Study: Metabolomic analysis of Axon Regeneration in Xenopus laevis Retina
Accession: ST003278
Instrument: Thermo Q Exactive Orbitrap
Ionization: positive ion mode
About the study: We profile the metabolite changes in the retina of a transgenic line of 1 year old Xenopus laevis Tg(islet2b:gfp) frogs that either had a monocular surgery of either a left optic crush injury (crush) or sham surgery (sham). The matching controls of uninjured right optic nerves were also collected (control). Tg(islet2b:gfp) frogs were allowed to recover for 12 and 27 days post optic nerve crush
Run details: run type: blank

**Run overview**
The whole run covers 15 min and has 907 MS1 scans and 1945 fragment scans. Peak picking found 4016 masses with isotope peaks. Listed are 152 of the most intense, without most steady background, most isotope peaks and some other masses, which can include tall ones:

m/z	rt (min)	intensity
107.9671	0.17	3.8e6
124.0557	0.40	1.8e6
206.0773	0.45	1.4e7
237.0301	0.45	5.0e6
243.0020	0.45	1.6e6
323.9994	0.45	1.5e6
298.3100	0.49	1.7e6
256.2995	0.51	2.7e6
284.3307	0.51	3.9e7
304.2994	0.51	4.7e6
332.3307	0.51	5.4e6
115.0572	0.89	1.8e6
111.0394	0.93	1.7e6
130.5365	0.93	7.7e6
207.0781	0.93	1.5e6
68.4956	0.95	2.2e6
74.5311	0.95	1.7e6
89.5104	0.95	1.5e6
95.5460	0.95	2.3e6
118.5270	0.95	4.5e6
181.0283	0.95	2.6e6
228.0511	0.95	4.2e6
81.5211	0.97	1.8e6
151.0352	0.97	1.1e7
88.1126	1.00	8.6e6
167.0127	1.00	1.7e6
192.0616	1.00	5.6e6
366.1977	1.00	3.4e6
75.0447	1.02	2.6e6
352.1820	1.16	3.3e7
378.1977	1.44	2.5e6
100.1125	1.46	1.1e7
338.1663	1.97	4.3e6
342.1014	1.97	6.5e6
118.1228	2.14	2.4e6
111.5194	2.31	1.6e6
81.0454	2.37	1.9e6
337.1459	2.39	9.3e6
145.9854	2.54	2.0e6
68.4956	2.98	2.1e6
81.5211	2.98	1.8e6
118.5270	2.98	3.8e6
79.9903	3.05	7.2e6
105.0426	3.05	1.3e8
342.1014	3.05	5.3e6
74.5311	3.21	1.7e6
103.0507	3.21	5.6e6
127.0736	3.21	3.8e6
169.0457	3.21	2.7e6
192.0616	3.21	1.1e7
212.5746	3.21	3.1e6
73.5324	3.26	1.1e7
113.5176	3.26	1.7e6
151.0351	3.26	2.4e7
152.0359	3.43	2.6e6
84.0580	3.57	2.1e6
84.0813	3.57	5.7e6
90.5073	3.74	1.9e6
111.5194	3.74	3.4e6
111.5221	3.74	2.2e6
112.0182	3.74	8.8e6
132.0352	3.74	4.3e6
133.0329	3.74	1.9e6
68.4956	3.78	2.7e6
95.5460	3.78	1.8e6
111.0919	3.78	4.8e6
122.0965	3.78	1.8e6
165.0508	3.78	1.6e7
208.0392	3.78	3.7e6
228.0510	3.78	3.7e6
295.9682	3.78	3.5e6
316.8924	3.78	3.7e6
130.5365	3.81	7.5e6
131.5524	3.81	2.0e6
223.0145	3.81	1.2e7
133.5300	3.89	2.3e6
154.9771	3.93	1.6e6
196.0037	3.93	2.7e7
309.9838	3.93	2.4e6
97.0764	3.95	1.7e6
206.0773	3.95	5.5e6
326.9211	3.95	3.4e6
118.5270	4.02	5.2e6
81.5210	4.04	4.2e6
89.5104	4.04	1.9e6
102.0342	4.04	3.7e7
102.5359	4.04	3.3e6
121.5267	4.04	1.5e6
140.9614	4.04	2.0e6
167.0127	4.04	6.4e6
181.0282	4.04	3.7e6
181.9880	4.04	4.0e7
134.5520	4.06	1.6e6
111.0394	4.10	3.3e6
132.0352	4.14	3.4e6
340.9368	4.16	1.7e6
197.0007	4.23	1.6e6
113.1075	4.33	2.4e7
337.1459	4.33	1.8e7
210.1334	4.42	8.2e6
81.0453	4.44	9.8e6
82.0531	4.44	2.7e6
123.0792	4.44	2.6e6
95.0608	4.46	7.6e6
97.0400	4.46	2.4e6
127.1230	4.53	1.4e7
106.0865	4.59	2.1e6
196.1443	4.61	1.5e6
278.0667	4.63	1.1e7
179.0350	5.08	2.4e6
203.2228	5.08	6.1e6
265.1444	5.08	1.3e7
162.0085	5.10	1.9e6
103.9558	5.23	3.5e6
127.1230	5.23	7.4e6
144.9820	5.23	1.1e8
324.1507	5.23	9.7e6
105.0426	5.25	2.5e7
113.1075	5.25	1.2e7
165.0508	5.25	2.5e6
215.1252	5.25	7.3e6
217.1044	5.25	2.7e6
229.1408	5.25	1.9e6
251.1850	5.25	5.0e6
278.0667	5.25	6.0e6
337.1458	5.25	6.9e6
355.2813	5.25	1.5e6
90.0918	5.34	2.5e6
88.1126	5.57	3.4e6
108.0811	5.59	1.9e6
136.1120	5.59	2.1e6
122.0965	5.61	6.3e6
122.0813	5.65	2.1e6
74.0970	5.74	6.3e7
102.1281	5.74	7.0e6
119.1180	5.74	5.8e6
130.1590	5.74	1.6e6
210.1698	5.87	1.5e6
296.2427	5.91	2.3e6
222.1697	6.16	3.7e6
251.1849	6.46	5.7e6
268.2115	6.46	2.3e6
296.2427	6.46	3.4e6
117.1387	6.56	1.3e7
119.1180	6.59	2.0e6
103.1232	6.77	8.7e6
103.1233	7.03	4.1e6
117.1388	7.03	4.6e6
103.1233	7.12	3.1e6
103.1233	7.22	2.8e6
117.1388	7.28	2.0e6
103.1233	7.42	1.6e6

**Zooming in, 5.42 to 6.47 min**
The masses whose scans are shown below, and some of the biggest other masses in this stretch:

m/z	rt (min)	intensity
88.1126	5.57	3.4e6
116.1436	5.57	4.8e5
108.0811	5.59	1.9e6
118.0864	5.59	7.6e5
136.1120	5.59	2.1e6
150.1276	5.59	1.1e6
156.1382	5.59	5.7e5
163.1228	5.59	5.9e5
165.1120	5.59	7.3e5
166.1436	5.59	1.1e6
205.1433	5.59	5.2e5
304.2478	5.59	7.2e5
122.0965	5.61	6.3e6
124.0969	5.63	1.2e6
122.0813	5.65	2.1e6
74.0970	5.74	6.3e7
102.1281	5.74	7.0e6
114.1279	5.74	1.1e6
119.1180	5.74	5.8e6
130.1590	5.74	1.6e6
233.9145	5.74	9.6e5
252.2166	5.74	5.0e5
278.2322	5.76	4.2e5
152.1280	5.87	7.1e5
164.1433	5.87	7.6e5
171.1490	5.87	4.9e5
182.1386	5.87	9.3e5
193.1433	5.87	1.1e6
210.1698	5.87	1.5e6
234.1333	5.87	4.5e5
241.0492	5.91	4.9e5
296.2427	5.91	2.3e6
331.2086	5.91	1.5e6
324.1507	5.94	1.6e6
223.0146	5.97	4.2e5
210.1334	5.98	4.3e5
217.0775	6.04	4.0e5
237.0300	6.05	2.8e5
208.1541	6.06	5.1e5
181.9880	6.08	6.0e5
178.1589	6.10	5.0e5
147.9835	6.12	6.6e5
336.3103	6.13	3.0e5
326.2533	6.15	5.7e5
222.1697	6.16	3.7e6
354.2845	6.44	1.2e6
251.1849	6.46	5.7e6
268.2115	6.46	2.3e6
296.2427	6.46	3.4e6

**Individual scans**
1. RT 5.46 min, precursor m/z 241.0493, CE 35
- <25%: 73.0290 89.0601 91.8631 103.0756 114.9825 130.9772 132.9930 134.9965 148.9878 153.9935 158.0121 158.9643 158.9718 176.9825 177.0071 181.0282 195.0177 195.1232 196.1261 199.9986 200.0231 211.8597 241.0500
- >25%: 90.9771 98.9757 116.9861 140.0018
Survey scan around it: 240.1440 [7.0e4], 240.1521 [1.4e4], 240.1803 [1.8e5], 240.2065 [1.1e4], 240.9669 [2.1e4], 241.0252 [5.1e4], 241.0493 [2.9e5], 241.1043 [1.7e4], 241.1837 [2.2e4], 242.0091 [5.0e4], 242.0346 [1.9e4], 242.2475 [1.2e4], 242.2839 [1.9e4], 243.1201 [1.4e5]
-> Precursor loses C2H4O2 to 181.0282. Fragments with one fitting formula: 89.0601 C4H9O2+. Formula: undetermined. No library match.

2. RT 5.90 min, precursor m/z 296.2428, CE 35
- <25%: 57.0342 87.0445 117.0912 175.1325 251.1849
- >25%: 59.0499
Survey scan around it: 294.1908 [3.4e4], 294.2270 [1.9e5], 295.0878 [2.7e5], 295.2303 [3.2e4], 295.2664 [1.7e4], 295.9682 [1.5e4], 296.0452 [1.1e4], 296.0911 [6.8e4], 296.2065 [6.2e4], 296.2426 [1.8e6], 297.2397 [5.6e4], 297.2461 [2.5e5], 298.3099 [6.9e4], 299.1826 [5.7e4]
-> Likely formula C14H30O5 ([M+NH4]+, ion C14H34NO5+).
Structure candidates for C14H30O5 [M+NH4]+, most likely first: CCOCC(C)OCC(C)OCC(C)OCC(C)O 27%; 2-[2-[2-(2-ethoxypropoxy)propoxy]propoxy]propan-1-ol, CCOC(C)COC(C)COC(C)COC(C)CO 8%; CCOCCCOCCCOCCCOCCCO (in silico) 3%; other 62%
Annotated peaks: 251.1849: C12H27O5+; 117.0912: C6H13O2+; 87.0445: C4H7O2+; 59.0499: C3H7O+; 57.0342: C3H5O+

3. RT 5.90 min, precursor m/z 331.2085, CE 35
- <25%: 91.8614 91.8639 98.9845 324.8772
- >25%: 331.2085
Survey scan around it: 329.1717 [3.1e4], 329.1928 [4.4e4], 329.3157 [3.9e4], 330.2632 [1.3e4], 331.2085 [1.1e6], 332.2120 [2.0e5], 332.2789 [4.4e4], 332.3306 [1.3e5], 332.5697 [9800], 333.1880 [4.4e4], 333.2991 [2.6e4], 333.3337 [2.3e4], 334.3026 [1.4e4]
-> Ion formula probably C15H32NaO6+. Another ion of the same compound would help confirm this.

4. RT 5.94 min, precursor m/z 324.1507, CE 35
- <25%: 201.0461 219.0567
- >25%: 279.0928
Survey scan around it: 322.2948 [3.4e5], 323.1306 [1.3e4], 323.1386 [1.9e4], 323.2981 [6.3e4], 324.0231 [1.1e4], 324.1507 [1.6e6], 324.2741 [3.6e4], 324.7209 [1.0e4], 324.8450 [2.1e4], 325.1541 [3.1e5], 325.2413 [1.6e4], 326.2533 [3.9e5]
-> Ion formula probably C20H23NOP+.

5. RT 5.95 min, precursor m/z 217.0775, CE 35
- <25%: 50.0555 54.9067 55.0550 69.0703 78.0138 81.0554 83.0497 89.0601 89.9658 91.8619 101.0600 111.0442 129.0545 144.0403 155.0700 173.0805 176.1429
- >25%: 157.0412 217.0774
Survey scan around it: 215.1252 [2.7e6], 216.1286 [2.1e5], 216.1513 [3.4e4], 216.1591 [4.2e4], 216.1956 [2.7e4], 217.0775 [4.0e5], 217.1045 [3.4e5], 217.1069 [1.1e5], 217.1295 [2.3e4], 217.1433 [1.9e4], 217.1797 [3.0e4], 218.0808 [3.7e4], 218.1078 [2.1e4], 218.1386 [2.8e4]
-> Ion formula probably C13H14OP+. The call may need more than this one scan. The spectrum may be mixed.

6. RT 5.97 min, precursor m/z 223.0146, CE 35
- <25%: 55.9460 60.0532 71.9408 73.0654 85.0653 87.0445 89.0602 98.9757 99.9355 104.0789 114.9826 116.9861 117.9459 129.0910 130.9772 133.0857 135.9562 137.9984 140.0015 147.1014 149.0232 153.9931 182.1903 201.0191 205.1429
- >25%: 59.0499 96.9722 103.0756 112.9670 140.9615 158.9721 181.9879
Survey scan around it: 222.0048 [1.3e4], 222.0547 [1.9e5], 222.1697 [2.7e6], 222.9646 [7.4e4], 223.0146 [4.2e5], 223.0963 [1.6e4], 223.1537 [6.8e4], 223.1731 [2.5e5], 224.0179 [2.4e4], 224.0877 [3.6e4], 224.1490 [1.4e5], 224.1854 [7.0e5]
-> Reads as inorganic or metal-containing ion. The spectrum may be mixed.

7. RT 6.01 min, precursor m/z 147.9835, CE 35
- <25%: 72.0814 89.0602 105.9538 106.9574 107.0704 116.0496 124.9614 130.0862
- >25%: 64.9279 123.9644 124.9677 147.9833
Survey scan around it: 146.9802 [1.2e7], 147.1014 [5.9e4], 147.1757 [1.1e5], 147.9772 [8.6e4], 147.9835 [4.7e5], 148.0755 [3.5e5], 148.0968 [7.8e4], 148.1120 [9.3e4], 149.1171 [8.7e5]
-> Reads as inorganic or metal-containing ion. The spectrum may be mixed.

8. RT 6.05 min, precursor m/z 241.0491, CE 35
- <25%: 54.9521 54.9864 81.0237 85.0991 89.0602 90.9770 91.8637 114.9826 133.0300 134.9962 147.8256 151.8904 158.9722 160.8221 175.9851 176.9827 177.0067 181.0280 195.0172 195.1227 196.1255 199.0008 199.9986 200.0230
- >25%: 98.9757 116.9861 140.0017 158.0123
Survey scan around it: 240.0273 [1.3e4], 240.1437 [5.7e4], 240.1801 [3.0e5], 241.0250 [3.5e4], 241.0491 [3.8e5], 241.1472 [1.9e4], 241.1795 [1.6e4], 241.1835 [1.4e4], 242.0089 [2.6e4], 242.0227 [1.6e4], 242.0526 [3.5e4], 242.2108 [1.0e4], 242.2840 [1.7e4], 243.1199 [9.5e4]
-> Likely calcium adduct ion: CaC8H13N2O4+. A better scan would help confirm this.

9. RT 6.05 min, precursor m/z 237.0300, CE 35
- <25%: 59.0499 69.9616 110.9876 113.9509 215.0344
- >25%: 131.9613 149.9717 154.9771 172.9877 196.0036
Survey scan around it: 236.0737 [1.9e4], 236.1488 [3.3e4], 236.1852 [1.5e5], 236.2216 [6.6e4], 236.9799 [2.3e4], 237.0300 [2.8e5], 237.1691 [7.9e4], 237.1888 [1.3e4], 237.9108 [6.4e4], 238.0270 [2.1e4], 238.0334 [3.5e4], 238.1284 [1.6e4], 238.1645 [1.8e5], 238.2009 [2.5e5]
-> Reads as inorganic or metal-containing ion.

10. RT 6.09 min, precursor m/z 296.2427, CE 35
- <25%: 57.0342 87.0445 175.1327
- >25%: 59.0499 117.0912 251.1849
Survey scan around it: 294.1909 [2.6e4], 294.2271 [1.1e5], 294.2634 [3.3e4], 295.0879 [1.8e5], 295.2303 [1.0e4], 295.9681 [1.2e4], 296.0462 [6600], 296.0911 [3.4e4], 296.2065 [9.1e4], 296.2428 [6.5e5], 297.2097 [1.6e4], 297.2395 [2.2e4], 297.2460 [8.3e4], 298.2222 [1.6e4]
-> Ion formula probably C14H34NO5+.
Structure candidates for C14H30O5 [M+NH4]+, most likely first: CCOCC(C)OCC(C)OCC(C)OCC(C)O 27%; 2-[2-[2-(2-ethoxypropoxy)propoxy]propoxy]propan-1-ol, CCOC(C)COC(C)COC(C)COC(C)CO 8%; CCOCCCOCCCOCCCOCCCO (in silico) 3%; other 62%
Annotated peaks: 251.1849: C12H27O5+; 117.0912: C6H13O2+; 87.0445: C4H7O2+; 59.0499: C3H7O+; 57.0342: C3H5O+

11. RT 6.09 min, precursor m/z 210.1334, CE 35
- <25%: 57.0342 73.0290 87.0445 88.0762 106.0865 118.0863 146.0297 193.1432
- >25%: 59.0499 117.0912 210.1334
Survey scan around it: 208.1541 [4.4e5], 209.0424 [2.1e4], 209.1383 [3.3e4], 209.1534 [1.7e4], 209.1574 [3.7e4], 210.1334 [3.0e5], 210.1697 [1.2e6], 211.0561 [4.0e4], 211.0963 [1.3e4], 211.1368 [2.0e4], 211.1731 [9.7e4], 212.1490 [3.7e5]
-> Tentatively bis-tris, OCCN(CCO)C(CO)(CO)CO or a related isomer (C8H19NO5, [M+H]+). The spectrum may be mixed.
Structure candidates for C8H19NO5 [M+H]+, most likely first: bis-tris, OCCN(CCO)C(CO)(CO)CO 48%; other 52%
Annotated peaks: 210.1334: C8H20NO5+ (precursor); 118.0863: C5H12NO2+; 117.0912: C6H13O2+; 106.0865: C4H12NO2+; 88.0762: C4H10NO+; 73.0290: C3H5O2+; 59.0499: C3H7O+; 57.0342: C3H5O+

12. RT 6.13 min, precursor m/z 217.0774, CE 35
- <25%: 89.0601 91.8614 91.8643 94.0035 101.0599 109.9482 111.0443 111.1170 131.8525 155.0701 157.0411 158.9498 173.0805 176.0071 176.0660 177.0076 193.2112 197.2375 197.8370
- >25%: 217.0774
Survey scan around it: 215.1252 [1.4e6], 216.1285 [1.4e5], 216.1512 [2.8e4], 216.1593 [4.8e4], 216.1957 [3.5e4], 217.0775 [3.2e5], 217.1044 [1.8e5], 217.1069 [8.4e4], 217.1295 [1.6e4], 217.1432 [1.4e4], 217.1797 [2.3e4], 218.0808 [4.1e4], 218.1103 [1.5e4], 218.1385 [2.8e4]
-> Ion formula probably C13H14OP+. The call may need more than this one scan. The spectrum may be mixed.

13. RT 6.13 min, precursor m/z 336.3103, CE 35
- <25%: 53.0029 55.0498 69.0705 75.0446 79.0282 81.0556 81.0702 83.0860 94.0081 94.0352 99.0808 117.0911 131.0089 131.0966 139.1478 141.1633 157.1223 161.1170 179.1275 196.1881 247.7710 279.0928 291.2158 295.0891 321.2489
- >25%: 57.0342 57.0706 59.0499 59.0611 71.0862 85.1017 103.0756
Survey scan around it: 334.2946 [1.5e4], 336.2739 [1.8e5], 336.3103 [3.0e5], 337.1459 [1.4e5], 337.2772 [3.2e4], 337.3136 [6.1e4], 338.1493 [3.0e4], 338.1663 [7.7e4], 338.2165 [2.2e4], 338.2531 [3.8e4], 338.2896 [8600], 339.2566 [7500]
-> Fragments with one fitting formula: 103.0756 C5H11O2+, 99.0808 C6H11O+, 85.1017 C6H13+, 83.0860 C6H11+, 81.0702 C6H9+. Formula: undetermined. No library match.

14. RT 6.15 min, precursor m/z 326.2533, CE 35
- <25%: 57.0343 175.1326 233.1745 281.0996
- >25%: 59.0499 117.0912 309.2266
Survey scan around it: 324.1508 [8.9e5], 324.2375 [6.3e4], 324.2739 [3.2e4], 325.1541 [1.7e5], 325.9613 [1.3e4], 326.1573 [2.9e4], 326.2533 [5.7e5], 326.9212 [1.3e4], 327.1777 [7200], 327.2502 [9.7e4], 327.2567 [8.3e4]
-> Likely PPG (5), CC(O)COC(C)COC(C)COC(C)COC(C)CO or a close isomer (C15H32O6, [M+NH4]+). Likely class: Organooxygen compounds.
Structure candidates for C15H32O6 [M+NH4]+, most likely first: PPG (5), CC(O)COC(C)COC(C)COC(C)COC(C)CO 35%; OCCCOCCCOCCCOCCCOCCCO 9%; CC(O)COCC(C)OC(C)COCC(C)OC(C)CO 3%; other 53%
Annotated peaks: 175.1326: C9H19O3+; 117.0912: C6H13O2+; 59.0499: C3H7O+; 57.0343: C3H5O+

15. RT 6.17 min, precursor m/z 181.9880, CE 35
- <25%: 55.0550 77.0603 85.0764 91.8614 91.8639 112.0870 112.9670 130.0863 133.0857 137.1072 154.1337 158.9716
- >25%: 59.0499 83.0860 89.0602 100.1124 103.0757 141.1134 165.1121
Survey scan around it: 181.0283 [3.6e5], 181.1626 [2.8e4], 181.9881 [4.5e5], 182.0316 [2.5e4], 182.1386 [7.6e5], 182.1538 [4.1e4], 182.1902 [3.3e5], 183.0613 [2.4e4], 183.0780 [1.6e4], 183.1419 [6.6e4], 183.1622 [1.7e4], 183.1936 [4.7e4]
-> Formula: undetermined. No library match. The spectrum may be mixed.

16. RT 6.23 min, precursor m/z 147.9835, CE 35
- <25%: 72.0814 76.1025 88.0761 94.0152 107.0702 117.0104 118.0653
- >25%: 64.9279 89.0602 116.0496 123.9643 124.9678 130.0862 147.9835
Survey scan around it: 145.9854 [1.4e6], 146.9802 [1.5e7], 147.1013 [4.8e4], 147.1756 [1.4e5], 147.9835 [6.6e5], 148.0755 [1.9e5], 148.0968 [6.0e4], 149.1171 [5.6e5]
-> Reads as inorganic or metal-containing ion.

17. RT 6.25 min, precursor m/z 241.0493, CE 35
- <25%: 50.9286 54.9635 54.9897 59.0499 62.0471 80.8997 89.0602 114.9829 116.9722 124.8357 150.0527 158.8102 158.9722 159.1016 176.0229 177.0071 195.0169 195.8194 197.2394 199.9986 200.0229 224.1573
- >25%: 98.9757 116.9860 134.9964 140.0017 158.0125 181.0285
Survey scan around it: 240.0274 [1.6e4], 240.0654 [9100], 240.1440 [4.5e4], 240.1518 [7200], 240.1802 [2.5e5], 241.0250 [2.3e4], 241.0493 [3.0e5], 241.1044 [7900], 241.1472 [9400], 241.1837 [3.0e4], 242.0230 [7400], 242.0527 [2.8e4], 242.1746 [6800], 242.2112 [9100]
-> Likely calcium adduct ion: CaC8H13N2O4+.

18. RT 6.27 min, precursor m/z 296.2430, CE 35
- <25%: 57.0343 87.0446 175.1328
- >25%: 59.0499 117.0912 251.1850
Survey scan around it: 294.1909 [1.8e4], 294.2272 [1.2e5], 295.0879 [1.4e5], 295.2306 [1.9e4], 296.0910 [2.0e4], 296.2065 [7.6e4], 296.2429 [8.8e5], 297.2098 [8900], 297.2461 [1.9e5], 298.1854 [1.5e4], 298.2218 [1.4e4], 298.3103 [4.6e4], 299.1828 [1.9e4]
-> Ion formula probably C14H34NO5+.
Structure candidates for C14H30O5 [M+NH4]+, most likely first: CCOCC(C)OCC(C)OCC(C)OCC(C)O 27%; 2-[2-[2-(2-ethoxypropoxy)propoxy]propoxy]propan-1-ol, CCOC(C)COC(C)COC(C)COC(C)CO 8%; CCOCCCOCCCOCCCOCCCO (in silico) 3%; other 62%
Annotated peaks: 251.1850: C12H27O5+; 117.0912: C6H13O2+; 87.0446: C4H7O2+; 59.0499: C3H7O+; 57.0343: C3H5O+

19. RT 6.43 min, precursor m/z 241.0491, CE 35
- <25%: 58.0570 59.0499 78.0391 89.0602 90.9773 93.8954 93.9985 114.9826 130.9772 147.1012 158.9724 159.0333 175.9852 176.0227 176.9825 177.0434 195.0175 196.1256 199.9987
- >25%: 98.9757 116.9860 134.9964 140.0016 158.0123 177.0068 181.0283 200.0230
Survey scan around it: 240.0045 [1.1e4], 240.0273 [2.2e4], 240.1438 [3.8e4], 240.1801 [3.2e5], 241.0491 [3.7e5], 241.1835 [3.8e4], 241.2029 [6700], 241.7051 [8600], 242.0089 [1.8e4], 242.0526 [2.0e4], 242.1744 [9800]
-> Likely calcium adduct ion: CaC8H13N2O4+. A better scan would help confirm this.

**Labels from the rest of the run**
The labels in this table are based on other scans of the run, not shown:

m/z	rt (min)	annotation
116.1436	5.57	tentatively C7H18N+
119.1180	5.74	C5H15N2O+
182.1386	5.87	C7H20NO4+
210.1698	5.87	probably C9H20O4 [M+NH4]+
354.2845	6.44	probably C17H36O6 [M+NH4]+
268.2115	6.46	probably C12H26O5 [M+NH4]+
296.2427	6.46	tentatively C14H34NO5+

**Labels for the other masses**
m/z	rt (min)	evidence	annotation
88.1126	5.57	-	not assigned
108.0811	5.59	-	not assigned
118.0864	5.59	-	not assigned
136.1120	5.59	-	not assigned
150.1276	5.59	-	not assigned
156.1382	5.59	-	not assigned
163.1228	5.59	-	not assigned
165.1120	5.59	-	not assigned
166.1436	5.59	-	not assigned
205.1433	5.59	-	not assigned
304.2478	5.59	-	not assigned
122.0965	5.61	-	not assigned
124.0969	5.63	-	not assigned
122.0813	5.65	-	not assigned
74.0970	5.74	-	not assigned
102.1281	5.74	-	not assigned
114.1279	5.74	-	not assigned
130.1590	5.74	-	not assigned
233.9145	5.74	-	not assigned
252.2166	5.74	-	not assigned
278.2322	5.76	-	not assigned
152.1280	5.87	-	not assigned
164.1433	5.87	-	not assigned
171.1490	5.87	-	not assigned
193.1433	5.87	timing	probably [M+H]+ of the molecule that gives 210.1698 (C9H20O4)
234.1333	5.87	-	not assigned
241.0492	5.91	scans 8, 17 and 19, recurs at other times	probably a calcium adduct ion (perhaps background, or a peak's tail)
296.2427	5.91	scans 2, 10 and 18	probably C14H30O5 [M+NH4]+
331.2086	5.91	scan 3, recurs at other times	tentatively C15H32NaO6+ (perhaps background, or a peak's tail)
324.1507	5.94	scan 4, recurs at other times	tentatively C20H23NOP+ (perhaps background, or a peak's tail)
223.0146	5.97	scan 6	probably an inorganic or metal-containing ion
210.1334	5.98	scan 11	tentatively bis-tris or an isomer, C8H19NO5 [M+H]+ (the spectrum may be mixed), usually a lab contaminant
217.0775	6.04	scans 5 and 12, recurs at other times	tentatively C13H14OP+ (the spectrum may be mixed) (perhaps background, or a peak's tail)
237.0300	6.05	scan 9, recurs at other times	probably an inorganic or metal-containing ion (perhaps background, or a peak's tail)
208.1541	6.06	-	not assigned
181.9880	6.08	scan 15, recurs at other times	not assigned (perhaps background, or a peak's tail)
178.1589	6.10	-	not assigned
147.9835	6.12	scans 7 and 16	probably an inorganic or metal-containing ion
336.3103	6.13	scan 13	not assigned
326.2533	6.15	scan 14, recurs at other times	likely PPG (5) or an isomer, C15H32O6 [M+NH4]+, usually a lab contaminant (perhaps background, or a peak's tail)
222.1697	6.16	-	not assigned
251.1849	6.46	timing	probably [M+H]+ of the molecule that gives 268.2115 (C12H26O5)

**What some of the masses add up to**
- At 5.87 min, 2 masses probably come from one molecule, C9H20O4: 210.1698 [M+NH4]+ and 193.1433 [M+H]+.
- At 6.46 min, 2 masses probably come from one molecule, C12H26O5: 268.2115 [M+NH4]+ and 251.1849 [M+H]+.